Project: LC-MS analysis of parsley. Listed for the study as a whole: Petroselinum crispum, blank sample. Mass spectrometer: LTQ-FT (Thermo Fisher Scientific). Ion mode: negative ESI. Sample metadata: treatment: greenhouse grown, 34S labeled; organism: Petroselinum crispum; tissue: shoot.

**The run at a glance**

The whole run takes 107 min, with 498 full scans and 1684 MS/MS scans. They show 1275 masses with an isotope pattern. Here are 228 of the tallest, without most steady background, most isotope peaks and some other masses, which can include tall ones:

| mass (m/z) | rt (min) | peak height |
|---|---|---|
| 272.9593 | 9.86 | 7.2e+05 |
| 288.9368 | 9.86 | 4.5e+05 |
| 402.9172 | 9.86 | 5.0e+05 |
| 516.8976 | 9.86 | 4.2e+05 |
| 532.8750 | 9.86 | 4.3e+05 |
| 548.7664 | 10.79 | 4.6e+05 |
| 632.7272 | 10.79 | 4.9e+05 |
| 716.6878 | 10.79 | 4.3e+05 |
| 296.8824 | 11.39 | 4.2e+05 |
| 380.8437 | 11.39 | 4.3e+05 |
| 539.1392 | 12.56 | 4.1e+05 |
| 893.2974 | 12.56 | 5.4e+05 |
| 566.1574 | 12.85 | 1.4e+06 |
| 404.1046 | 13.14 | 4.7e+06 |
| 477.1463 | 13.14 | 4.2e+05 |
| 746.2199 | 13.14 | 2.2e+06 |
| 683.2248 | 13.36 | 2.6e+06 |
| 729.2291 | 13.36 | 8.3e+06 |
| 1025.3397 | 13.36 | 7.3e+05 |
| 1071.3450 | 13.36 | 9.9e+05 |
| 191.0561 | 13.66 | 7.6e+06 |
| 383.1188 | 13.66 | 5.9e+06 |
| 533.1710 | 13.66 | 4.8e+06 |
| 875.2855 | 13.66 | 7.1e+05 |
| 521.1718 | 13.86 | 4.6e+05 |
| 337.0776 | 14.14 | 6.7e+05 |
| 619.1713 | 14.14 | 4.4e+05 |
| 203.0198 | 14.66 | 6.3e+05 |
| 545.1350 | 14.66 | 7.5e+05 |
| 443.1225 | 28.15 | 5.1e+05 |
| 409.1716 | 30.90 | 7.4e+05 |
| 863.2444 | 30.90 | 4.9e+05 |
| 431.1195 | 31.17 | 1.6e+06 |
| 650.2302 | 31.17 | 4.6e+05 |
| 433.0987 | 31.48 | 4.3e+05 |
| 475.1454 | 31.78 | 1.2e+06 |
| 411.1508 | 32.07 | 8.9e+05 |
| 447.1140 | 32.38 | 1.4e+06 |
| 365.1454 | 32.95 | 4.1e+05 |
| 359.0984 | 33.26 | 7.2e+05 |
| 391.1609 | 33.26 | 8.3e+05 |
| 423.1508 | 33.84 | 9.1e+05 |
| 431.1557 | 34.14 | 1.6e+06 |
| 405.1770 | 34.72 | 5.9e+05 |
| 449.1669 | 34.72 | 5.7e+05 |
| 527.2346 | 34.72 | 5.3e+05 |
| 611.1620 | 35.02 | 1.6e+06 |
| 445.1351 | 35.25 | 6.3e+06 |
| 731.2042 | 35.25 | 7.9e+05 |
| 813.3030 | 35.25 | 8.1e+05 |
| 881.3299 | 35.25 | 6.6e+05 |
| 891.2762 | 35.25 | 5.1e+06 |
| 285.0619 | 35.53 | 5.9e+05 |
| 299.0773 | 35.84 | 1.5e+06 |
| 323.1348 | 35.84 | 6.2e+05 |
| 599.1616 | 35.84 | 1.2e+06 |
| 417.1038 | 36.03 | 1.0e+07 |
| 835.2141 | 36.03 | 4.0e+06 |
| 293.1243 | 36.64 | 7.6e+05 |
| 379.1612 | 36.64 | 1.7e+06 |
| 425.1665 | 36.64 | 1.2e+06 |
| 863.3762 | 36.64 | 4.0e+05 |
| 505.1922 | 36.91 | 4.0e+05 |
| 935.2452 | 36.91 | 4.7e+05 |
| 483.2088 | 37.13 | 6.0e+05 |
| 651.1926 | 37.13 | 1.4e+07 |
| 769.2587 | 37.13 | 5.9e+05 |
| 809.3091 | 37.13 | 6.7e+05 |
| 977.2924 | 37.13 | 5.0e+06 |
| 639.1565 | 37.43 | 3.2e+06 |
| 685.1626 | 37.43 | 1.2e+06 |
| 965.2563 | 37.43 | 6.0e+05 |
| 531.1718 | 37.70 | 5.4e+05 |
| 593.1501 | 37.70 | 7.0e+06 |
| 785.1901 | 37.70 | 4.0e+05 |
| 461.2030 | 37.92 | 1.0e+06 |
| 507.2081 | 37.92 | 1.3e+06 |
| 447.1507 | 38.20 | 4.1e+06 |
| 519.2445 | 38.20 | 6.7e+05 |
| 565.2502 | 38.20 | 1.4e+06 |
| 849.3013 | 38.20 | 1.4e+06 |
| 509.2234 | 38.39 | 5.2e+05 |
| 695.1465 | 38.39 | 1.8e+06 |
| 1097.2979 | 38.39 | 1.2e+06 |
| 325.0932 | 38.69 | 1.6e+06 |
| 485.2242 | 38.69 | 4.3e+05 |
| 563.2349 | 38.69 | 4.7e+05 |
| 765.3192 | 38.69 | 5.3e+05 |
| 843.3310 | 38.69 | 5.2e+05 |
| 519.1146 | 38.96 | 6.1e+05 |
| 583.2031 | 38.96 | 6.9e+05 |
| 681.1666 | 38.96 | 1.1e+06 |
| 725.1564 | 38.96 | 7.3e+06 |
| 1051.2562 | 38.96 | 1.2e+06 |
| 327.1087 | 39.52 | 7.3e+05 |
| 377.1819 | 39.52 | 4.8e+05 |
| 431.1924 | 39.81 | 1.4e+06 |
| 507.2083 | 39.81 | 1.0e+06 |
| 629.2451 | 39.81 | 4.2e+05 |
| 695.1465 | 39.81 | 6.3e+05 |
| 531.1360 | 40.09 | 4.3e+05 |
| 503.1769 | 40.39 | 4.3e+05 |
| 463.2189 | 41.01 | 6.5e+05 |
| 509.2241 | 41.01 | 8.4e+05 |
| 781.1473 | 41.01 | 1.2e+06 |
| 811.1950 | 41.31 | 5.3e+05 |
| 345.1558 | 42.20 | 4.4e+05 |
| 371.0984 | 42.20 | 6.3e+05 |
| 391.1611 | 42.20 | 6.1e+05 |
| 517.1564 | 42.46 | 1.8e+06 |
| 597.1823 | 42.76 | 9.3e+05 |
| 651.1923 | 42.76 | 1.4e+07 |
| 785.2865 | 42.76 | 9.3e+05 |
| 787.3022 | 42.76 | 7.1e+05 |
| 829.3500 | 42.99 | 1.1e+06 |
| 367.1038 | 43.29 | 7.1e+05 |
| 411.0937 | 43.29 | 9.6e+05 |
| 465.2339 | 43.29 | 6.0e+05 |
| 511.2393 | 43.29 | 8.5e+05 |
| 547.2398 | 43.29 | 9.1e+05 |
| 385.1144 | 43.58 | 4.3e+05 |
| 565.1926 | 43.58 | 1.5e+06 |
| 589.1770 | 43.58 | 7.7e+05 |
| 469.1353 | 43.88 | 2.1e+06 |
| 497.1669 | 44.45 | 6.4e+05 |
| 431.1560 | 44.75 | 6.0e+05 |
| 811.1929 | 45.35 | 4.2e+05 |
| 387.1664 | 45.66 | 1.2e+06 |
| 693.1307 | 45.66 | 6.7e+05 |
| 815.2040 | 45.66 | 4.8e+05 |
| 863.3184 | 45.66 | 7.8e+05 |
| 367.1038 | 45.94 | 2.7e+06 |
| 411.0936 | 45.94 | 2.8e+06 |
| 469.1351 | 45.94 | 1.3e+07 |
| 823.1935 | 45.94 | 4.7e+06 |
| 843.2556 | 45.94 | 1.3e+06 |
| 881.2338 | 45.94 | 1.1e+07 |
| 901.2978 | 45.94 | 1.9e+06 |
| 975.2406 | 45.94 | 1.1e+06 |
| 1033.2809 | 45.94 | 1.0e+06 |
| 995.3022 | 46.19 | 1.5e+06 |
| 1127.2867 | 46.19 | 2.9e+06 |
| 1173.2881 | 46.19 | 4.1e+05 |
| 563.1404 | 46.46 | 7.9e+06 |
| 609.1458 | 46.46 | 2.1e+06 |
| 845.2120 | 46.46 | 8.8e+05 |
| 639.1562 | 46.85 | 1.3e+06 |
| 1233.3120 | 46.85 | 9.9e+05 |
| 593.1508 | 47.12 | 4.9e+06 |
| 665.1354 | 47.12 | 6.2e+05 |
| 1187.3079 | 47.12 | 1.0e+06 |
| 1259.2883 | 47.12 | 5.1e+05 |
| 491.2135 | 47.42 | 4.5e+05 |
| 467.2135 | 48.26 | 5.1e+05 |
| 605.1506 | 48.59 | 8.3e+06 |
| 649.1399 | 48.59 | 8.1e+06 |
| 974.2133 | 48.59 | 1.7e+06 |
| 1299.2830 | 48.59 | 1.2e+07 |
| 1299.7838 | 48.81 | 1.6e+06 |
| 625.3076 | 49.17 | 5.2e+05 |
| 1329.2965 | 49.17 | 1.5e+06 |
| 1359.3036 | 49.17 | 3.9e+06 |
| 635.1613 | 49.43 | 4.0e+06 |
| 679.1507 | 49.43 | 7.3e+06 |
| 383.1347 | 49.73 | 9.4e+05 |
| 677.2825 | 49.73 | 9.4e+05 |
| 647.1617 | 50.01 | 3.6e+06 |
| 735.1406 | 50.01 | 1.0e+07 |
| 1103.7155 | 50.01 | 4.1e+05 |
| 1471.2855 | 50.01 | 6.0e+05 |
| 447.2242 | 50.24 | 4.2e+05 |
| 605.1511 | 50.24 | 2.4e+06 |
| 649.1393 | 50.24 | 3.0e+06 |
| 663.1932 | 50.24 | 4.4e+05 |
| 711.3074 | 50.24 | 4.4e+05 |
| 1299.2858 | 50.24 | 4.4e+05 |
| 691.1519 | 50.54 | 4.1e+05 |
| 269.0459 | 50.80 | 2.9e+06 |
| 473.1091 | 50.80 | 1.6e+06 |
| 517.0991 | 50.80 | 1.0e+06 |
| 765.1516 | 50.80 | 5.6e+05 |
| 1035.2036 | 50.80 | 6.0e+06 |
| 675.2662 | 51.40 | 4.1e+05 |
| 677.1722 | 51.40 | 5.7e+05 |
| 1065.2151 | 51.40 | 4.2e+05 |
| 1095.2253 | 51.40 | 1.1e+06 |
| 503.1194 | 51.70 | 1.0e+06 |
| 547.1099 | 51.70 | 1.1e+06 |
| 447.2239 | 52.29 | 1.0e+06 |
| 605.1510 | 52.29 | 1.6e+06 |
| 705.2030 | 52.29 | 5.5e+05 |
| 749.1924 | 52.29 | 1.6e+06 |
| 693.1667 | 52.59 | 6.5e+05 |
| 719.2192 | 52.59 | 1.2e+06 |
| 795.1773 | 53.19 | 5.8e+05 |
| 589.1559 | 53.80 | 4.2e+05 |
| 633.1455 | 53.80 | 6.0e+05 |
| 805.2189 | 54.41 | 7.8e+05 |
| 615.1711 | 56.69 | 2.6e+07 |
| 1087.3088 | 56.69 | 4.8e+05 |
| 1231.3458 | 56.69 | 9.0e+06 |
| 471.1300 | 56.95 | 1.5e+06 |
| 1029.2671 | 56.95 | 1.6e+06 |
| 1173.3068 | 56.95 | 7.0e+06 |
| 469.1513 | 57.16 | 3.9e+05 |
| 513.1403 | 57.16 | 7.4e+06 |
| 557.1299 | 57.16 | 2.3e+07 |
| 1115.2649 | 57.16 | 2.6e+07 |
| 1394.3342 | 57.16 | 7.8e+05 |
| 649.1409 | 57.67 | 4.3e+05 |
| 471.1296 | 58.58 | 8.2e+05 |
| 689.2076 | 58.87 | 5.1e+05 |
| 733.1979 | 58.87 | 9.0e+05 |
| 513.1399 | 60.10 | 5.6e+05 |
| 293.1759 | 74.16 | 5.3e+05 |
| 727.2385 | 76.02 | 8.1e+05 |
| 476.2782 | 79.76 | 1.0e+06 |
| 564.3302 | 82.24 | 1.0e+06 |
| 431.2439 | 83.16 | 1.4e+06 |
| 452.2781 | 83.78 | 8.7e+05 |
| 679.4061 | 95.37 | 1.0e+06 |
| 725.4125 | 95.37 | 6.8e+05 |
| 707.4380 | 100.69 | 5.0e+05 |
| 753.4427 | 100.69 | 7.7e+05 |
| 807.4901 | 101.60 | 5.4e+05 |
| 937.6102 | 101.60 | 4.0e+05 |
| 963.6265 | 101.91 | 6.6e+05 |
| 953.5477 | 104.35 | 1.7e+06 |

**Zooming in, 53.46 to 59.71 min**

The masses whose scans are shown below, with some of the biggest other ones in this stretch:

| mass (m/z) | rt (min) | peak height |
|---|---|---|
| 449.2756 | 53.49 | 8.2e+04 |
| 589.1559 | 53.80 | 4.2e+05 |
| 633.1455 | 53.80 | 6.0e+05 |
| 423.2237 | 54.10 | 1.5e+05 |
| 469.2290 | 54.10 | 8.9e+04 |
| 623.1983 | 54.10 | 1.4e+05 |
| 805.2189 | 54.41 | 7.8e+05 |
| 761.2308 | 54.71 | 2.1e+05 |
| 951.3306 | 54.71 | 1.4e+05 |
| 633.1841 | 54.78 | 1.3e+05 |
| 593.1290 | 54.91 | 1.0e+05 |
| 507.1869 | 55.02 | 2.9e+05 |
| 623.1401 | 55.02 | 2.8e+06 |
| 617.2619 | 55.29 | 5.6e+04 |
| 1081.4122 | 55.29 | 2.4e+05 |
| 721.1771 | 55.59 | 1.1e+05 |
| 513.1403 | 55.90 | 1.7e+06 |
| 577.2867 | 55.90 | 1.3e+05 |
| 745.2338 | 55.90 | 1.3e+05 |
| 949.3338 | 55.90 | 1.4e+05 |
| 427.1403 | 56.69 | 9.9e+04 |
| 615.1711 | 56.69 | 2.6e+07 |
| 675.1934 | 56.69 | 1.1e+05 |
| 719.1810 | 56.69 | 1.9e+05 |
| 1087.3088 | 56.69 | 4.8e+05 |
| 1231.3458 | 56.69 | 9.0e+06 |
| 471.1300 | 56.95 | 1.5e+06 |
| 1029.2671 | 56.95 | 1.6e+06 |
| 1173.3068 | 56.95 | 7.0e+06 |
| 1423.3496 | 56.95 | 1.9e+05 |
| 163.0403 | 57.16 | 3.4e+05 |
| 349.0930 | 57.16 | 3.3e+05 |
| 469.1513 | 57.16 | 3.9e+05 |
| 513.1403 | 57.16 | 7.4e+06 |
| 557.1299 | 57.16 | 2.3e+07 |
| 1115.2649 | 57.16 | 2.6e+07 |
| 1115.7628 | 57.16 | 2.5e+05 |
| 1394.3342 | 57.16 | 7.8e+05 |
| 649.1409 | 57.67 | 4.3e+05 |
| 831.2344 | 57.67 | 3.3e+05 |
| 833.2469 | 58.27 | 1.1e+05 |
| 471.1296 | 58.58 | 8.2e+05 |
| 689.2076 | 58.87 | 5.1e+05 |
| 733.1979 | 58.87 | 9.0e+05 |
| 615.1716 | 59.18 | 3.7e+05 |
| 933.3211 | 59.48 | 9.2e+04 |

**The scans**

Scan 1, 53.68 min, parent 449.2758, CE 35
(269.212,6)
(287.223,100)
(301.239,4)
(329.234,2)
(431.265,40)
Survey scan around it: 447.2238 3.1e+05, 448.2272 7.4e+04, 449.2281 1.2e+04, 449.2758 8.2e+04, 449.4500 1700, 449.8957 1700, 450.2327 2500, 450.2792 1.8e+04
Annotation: Ion C22H41O9-, likely [M-H]- of C22H42O9; structure open.
Peak formulas, by exact mass: 431.265: C22H39O8- (loss of H2O); 287.223: C16H31O4-; 269.212: C16H29O3-

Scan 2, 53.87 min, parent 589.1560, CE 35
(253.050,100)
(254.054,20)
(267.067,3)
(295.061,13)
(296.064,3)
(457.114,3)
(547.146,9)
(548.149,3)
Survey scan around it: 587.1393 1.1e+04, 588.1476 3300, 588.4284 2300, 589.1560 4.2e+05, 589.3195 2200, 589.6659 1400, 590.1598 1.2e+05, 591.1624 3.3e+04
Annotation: Ion C28H29O14-, likely [M-H]- of C28H30O14; structure open.
Peak formulas, by exact mass: 547.146: C26H27O13- (loss of C2H2O); 295.061: C17H11O5-; 253.050: C15H9O4-

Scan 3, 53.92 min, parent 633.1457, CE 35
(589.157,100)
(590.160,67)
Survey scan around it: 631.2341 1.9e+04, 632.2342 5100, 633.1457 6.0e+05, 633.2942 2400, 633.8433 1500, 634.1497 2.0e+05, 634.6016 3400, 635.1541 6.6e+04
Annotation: Ion formula C29H29O16-; adduct and structure open.
Peak formulas, by exact mass: 589.157: C28H29O14- (loss of CO2)

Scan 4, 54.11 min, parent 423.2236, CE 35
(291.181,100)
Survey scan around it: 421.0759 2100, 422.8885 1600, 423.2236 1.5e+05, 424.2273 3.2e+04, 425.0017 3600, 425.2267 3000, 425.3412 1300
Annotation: Ion C19H35O10-, likely [M-H]- of C19H36O10; structure open.
Chance of each structure for C19H36O10 [M-H]-: 10% CCCCCCCCOC1OC(COC2OCC(O)C(O)C2O)C(O)C(O)C1O; 4% CCCCCCCCOC1OC(CO)C(O)C(O)C1OC1OCC(O)C(O)C1O; 86% other
Peak formulas, by exact mass: 291.181: C14H27O6-

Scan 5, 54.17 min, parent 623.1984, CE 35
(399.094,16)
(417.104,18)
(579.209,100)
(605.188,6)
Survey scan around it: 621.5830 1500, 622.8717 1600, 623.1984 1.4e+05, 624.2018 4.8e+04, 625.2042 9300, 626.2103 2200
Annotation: Best ion formula, uncertain: C29H35O15-.
Peak formulas, by exact mass: 605.188: C29H33O14- (loss of H2O); 579.209: C28H35O13- (loss of CO2); 417.104: C17H21O12-; 399.094: C17H19O11-

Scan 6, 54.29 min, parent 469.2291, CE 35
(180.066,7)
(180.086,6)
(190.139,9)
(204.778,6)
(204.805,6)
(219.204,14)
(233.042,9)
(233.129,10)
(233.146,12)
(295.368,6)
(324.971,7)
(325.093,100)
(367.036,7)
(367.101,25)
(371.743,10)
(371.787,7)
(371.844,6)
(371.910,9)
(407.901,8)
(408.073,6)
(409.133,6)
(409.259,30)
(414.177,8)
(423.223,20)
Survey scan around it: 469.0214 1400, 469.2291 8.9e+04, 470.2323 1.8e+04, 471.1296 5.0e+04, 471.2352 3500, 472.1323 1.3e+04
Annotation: Appears at about the same time as scan 4, and the two masses fit one molecule, C19H36O10, as [M-H]- there and [M+HCOO]- here. That would make the ion C20H37O12-.

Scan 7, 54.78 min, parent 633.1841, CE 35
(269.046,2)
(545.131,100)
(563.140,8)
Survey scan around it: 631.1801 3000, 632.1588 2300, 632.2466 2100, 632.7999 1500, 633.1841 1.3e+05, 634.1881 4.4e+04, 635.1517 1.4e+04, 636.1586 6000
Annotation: Best ion formula, uncertain: C30H33O15-. This scan alone may not settle the call.
Peak formulas, by exact mass: 563.140: C26H27O14- (loss of C4H6O); 545.131: C26H25O13- (loss of C4H8O2)

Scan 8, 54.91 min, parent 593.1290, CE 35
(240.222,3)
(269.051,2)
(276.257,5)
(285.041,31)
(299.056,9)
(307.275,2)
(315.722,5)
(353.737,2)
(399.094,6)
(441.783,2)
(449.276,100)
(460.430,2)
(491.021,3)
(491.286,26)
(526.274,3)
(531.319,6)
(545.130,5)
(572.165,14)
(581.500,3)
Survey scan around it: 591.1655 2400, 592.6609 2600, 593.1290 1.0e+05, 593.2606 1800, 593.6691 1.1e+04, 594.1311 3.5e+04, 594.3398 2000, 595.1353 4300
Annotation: Best ion formula, uncertain: C30H25O13-. Much of the strong signal is not assigned to this ion.

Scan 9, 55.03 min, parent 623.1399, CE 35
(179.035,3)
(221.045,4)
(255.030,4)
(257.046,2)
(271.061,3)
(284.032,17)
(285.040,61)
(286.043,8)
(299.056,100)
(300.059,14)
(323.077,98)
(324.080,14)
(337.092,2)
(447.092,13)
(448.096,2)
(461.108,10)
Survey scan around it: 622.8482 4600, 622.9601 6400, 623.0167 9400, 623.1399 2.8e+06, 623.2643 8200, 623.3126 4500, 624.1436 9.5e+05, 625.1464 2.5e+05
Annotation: Ion formula C31H27O14-; adduct and structure open.
Peak formulas, by exact mass: 461.108: C22H21O11-; 447.092: C21H19O11-; 323.077: C15H15O8-; 299.056: C16H11O6-; 285.040: C15H9O6-; 284.032: C15H8O6-•; 221.045: C11H9O5-

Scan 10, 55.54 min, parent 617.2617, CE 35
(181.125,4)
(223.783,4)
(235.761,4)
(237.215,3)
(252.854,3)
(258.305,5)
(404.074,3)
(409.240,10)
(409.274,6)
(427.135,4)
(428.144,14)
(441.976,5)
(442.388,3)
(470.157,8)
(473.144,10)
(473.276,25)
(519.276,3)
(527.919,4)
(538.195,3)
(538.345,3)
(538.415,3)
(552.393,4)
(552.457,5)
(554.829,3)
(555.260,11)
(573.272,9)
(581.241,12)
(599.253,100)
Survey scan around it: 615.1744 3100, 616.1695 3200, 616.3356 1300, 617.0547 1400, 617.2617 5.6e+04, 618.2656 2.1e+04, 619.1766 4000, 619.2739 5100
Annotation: Mass differences fit H2O to 599.253, 2 H2O to 581.241. No formula scored well. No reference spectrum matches.

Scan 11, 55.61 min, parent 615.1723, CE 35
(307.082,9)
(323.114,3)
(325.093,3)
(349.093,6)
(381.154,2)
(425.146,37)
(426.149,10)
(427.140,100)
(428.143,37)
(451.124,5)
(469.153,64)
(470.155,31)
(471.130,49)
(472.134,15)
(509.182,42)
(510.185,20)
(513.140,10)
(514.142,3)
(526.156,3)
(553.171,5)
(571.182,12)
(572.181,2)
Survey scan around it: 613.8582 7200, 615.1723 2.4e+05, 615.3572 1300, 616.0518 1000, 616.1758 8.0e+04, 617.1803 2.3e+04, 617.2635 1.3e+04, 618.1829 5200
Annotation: Ion C30H31O14-, likely [M-H]- of C30H32O14; structure open.
Peak formulas, by exact mass: 571.182: C29H31O12- (loss of CO2); 553.171: C29H29O11- (loss of CH2O3); 513.140: C26H25O11-; 509.182: C28H29O9-; 471.130: C24H23O10-; 451.124: C21H23O11-; 427.140: C23H23O8-; 425.146: C20H25O10-; 349.093: C17H17O8-; 307.082: C15H15O7-

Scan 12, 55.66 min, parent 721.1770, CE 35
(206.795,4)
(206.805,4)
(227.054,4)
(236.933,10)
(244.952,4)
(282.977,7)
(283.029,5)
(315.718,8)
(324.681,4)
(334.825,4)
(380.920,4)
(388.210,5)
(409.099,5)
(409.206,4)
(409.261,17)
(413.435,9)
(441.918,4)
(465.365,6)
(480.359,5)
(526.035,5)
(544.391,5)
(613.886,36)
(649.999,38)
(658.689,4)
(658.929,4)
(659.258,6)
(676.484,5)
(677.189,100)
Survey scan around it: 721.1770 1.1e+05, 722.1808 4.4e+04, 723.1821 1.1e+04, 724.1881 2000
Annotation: Best ion formula, uncertain: C36H33O16-.
Peak formulas, by exact mass: 677.189: C35H33O14- (loss of CO2); 409.099: C15H21O13-

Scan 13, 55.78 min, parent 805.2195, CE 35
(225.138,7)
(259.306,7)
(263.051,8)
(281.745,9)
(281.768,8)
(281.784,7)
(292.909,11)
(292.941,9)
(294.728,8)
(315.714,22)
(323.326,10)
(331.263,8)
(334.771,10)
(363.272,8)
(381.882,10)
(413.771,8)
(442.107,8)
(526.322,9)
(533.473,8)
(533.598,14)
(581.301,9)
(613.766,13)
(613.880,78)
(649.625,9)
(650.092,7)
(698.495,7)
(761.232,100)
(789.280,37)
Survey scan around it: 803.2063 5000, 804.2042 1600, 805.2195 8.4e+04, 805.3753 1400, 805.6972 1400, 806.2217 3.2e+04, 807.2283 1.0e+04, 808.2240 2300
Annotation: Best ion formula, uncertain: C37H41O20-. Much of the strong signal is not assigned to this ion.

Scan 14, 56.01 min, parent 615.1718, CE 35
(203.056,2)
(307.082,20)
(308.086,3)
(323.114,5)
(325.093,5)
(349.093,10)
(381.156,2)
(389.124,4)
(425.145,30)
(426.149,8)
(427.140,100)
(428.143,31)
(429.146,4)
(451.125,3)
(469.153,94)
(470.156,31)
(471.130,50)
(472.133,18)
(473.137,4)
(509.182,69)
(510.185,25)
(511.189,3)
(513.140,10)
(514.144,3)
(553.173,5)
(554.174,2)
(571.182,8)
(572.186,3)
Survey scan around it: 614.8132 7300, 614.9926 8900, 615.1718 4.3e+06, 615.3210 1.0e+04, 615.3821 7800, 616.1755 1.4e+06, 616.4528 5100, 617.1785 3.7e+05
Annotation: Ion C30H31O14-, likely [M-H]- of C30H32O14; structure open.
Peak formulas, by exact mass: 571.182: C29H31O12- (loss of CO2); 553.173: C29H29O11- (loss of CH2O3); 513.140: C26H25O11-; 509.182: C28H29O9-; 471.130: C24H23O10-; 427.140: C23H23O8-; 425.145: C20H25O10-; 389.124: C20H21O8-; 349.093: C17H17O8-; 325.093: C15H17O8-; 323.114: C16H19O7-; 307.082: C15H15O7-

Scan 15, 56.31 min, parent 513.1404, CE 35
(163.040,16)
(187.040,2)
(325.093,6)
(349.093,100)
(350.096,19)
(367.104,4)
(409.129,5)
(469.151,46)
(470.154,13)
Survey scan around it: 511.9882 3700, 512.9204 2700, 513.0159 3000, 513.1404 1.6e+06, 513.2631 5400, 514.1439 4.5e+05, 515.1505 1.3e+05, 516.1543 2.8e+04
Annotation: Ion C26H25O11-, likely [M-H]- of C26H26O11; structure open.
Peak formulas, by exact mass: 469.151: C25H25O9- (loss of CO2); 409.129: C23H21O7-; 367.104: C17H19O9-; 349.093: C17H17O8-; 325.093: C15H17O8-; 163.040: C9H7O3-

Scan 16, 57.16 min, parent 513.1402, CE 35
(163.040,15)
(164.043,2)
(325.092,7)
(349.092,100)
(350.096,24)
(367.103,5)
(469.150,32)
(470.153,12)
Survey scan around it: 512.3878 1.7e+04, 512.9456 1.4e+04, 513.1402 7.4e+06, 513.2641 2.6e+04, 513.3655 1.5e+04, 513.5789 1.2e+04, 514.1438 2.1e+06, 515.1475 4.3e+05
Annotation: Ion formula C26H25O11-; adduct and structure open.
Peak formulas, by exact mass: 469.150: C25H25O9- (loss of CO2); 367.103: C17H19O9-; 349.092: C17H17O8-; 325.092: C15H17O8-; 163.040: C9H7O3-

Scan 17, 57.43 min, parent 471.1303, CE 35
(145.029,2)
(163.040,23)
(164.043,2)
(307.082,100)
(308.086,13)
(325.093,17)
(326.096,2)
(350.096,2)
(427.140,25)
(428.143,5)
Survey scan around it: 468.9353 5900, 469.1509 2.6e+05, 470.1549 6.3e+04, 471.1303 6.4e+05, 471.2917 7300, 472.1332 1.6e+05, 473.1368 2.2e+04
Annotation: Ion formula C24H23O10-; adduct and structure open.
Peak formulas, by exact mass: 427.140: C23H23O8- (loss of CO2); 325.093: C15H17O8-; 307.082: C15H15O7-; 163.040: C9H7O3-

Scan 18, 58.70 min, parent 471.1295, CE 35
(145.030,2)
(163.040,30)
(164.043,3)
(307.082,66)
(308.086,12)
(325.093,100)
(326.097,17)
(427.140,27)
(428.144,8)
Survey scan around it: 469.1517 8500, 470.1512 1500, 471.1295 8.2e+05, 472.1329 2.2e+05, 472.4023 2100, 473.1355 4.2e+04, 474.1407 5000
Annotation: Ion formula C24H23O10-; adduct and structure open.
Peak formulas, by exact mass: 427.140: C23H23O8- (loss of CO2); 325.093: C15H17O8-; 307.082: C15H15O7-; 163.040: C9H7O3-

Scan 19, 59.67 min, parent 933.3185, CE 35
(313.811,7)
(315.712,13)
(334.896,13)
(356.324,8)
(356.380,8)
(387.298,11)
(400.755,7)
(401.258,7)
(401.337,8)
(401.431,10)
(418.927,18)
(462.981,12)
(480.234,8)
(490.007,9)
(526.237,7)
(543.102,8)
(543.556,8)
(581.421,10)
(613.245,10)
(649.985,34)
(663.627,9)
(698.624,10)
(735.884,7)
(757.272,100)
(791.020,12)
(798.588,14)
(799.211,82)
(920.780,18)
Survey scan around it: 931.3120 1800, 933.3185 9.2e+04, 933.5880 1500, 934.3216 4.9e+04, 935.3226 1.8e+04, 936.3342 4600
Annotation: Best ion formula, uncertain: C48H53O19-.
Chance of each structure for C48H54O19 [M-H]-: 9% COc1cc(C=CC(=O)OCC2OC(Oc3c(OC)cc(CC4COC(c5cc(OC)c(O)c(OC)c5)C4CO)cc3OC)C(O)C(O)C2OC(=O)C=Cc2ccc(O)c(OC)c2)ccc1O; 7% COc1cc(C=CC(=O)OCC2OC(Oc3c(OC)cc4c(c3OC)C(c3cc(OC)c(O)c(OC)c3)C(CO)C(CO)C4)C(O)C(O)C2OC(=O)C=Cc2ccc(O)c(OC)c2)ccc1O; 84% other
Peak formulas, by exact mass: 799.211: C38H39O19-; 757.272: C38H45O16-; 613.245: C36H37O9-

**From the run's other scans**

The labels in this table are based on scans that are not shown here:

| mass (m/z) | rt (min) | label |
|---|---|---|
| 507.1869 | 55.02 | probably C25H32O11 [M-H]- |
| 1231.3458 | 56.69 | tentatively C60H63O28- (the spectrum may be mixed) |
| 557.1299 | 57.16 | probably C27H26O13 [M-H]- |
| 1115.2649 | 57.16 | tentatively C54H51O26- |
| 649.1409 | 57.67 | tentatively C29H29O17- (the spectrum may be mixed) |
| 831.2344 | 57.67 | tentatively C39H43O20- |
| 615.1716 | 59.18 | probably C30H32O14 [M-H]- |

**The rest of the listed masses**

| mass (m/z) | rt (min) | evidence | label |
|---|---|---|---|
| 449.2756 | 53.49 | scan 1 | probably C22H42O9 [M-H]- |
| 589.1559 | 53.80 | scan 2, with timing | C28H29O14-, probably an in-source fragment of the molecule that gives 633.1455 (C29H29O16-) |
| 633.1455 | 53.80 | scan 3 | C29H29O16- |
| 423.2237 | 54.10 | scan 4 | probably C19H36O10 [M-H]- |
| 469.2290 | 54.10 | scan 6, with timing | probably [M+HCOO]- of the molecule that gives 423.2237 (C19H36O10) |
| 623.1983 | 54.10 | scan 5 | tentatively C29H35O15- |
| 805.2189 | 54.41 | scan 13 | tentatively C37H41O20- (the spectrum may be mixed) |
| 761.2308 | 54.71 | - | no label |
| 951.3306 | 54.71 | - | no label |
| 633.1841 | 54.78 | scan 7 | tentatively C30H33O15- |
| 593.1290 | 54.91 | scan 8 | tentatively C30H25O13- (the spectrum may be mixed) |
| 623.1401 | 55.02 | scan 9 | C31H27O14- |
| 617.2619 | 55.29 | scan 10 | no label |
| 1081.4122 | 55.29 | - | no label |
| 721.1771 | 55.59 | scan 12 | tentatively C36H33O16- |
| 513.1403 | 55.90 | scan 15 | probably C26H26O11 [M-H]- |
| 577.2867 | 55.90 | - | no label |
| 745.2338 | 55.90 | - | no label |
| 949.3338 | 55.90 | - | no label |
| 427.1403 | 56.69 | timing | probably an in-source fragment of the molecule that gives 615.1711 (C30H32O14) |
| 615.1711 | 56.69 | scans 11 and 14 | probably C30H32O14 [M-H]- |
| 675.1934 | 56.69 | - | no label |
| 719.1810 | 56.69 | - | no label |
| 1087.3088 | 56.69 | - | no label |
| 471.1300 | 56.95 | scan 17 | C24H23O10- |
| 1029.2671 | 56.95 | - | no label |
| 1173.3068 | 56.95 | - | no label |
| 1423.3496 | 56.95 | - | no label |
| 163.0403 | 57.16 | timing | probably an in-source fragment of the molecule that gives 513.1403 (C26H25O11-) |
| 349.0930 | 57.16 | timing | probably an in-source fragment of the molecule that gives 513.1403 (C26H25O11-) |
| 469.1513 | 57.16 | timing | probably an in-source fragment of the molecule that gives 513.1403 (C26H25O11-) |
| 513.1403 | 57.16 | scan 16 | C26H25O11- |
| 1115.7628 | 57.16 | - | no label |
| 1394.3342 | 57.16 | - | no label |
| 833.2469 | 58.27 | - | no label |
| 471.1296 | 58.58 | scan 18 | C24H23O10- |
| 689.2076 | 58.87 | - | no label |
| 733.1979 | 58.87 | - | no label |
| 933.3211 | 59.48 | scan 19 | tentatively C48H53O19- |

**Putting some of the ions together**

- At 54.10 min, 2 masses probably come from one molecule, C19H36O10: 423.2237 [M-H]- and 469.2290 [M+HCOO]-.
- At 56.69 min, 2 masses probably come from one molecule, C30H32O14: 615.1711 [M-H]- and 427.1403 fragment.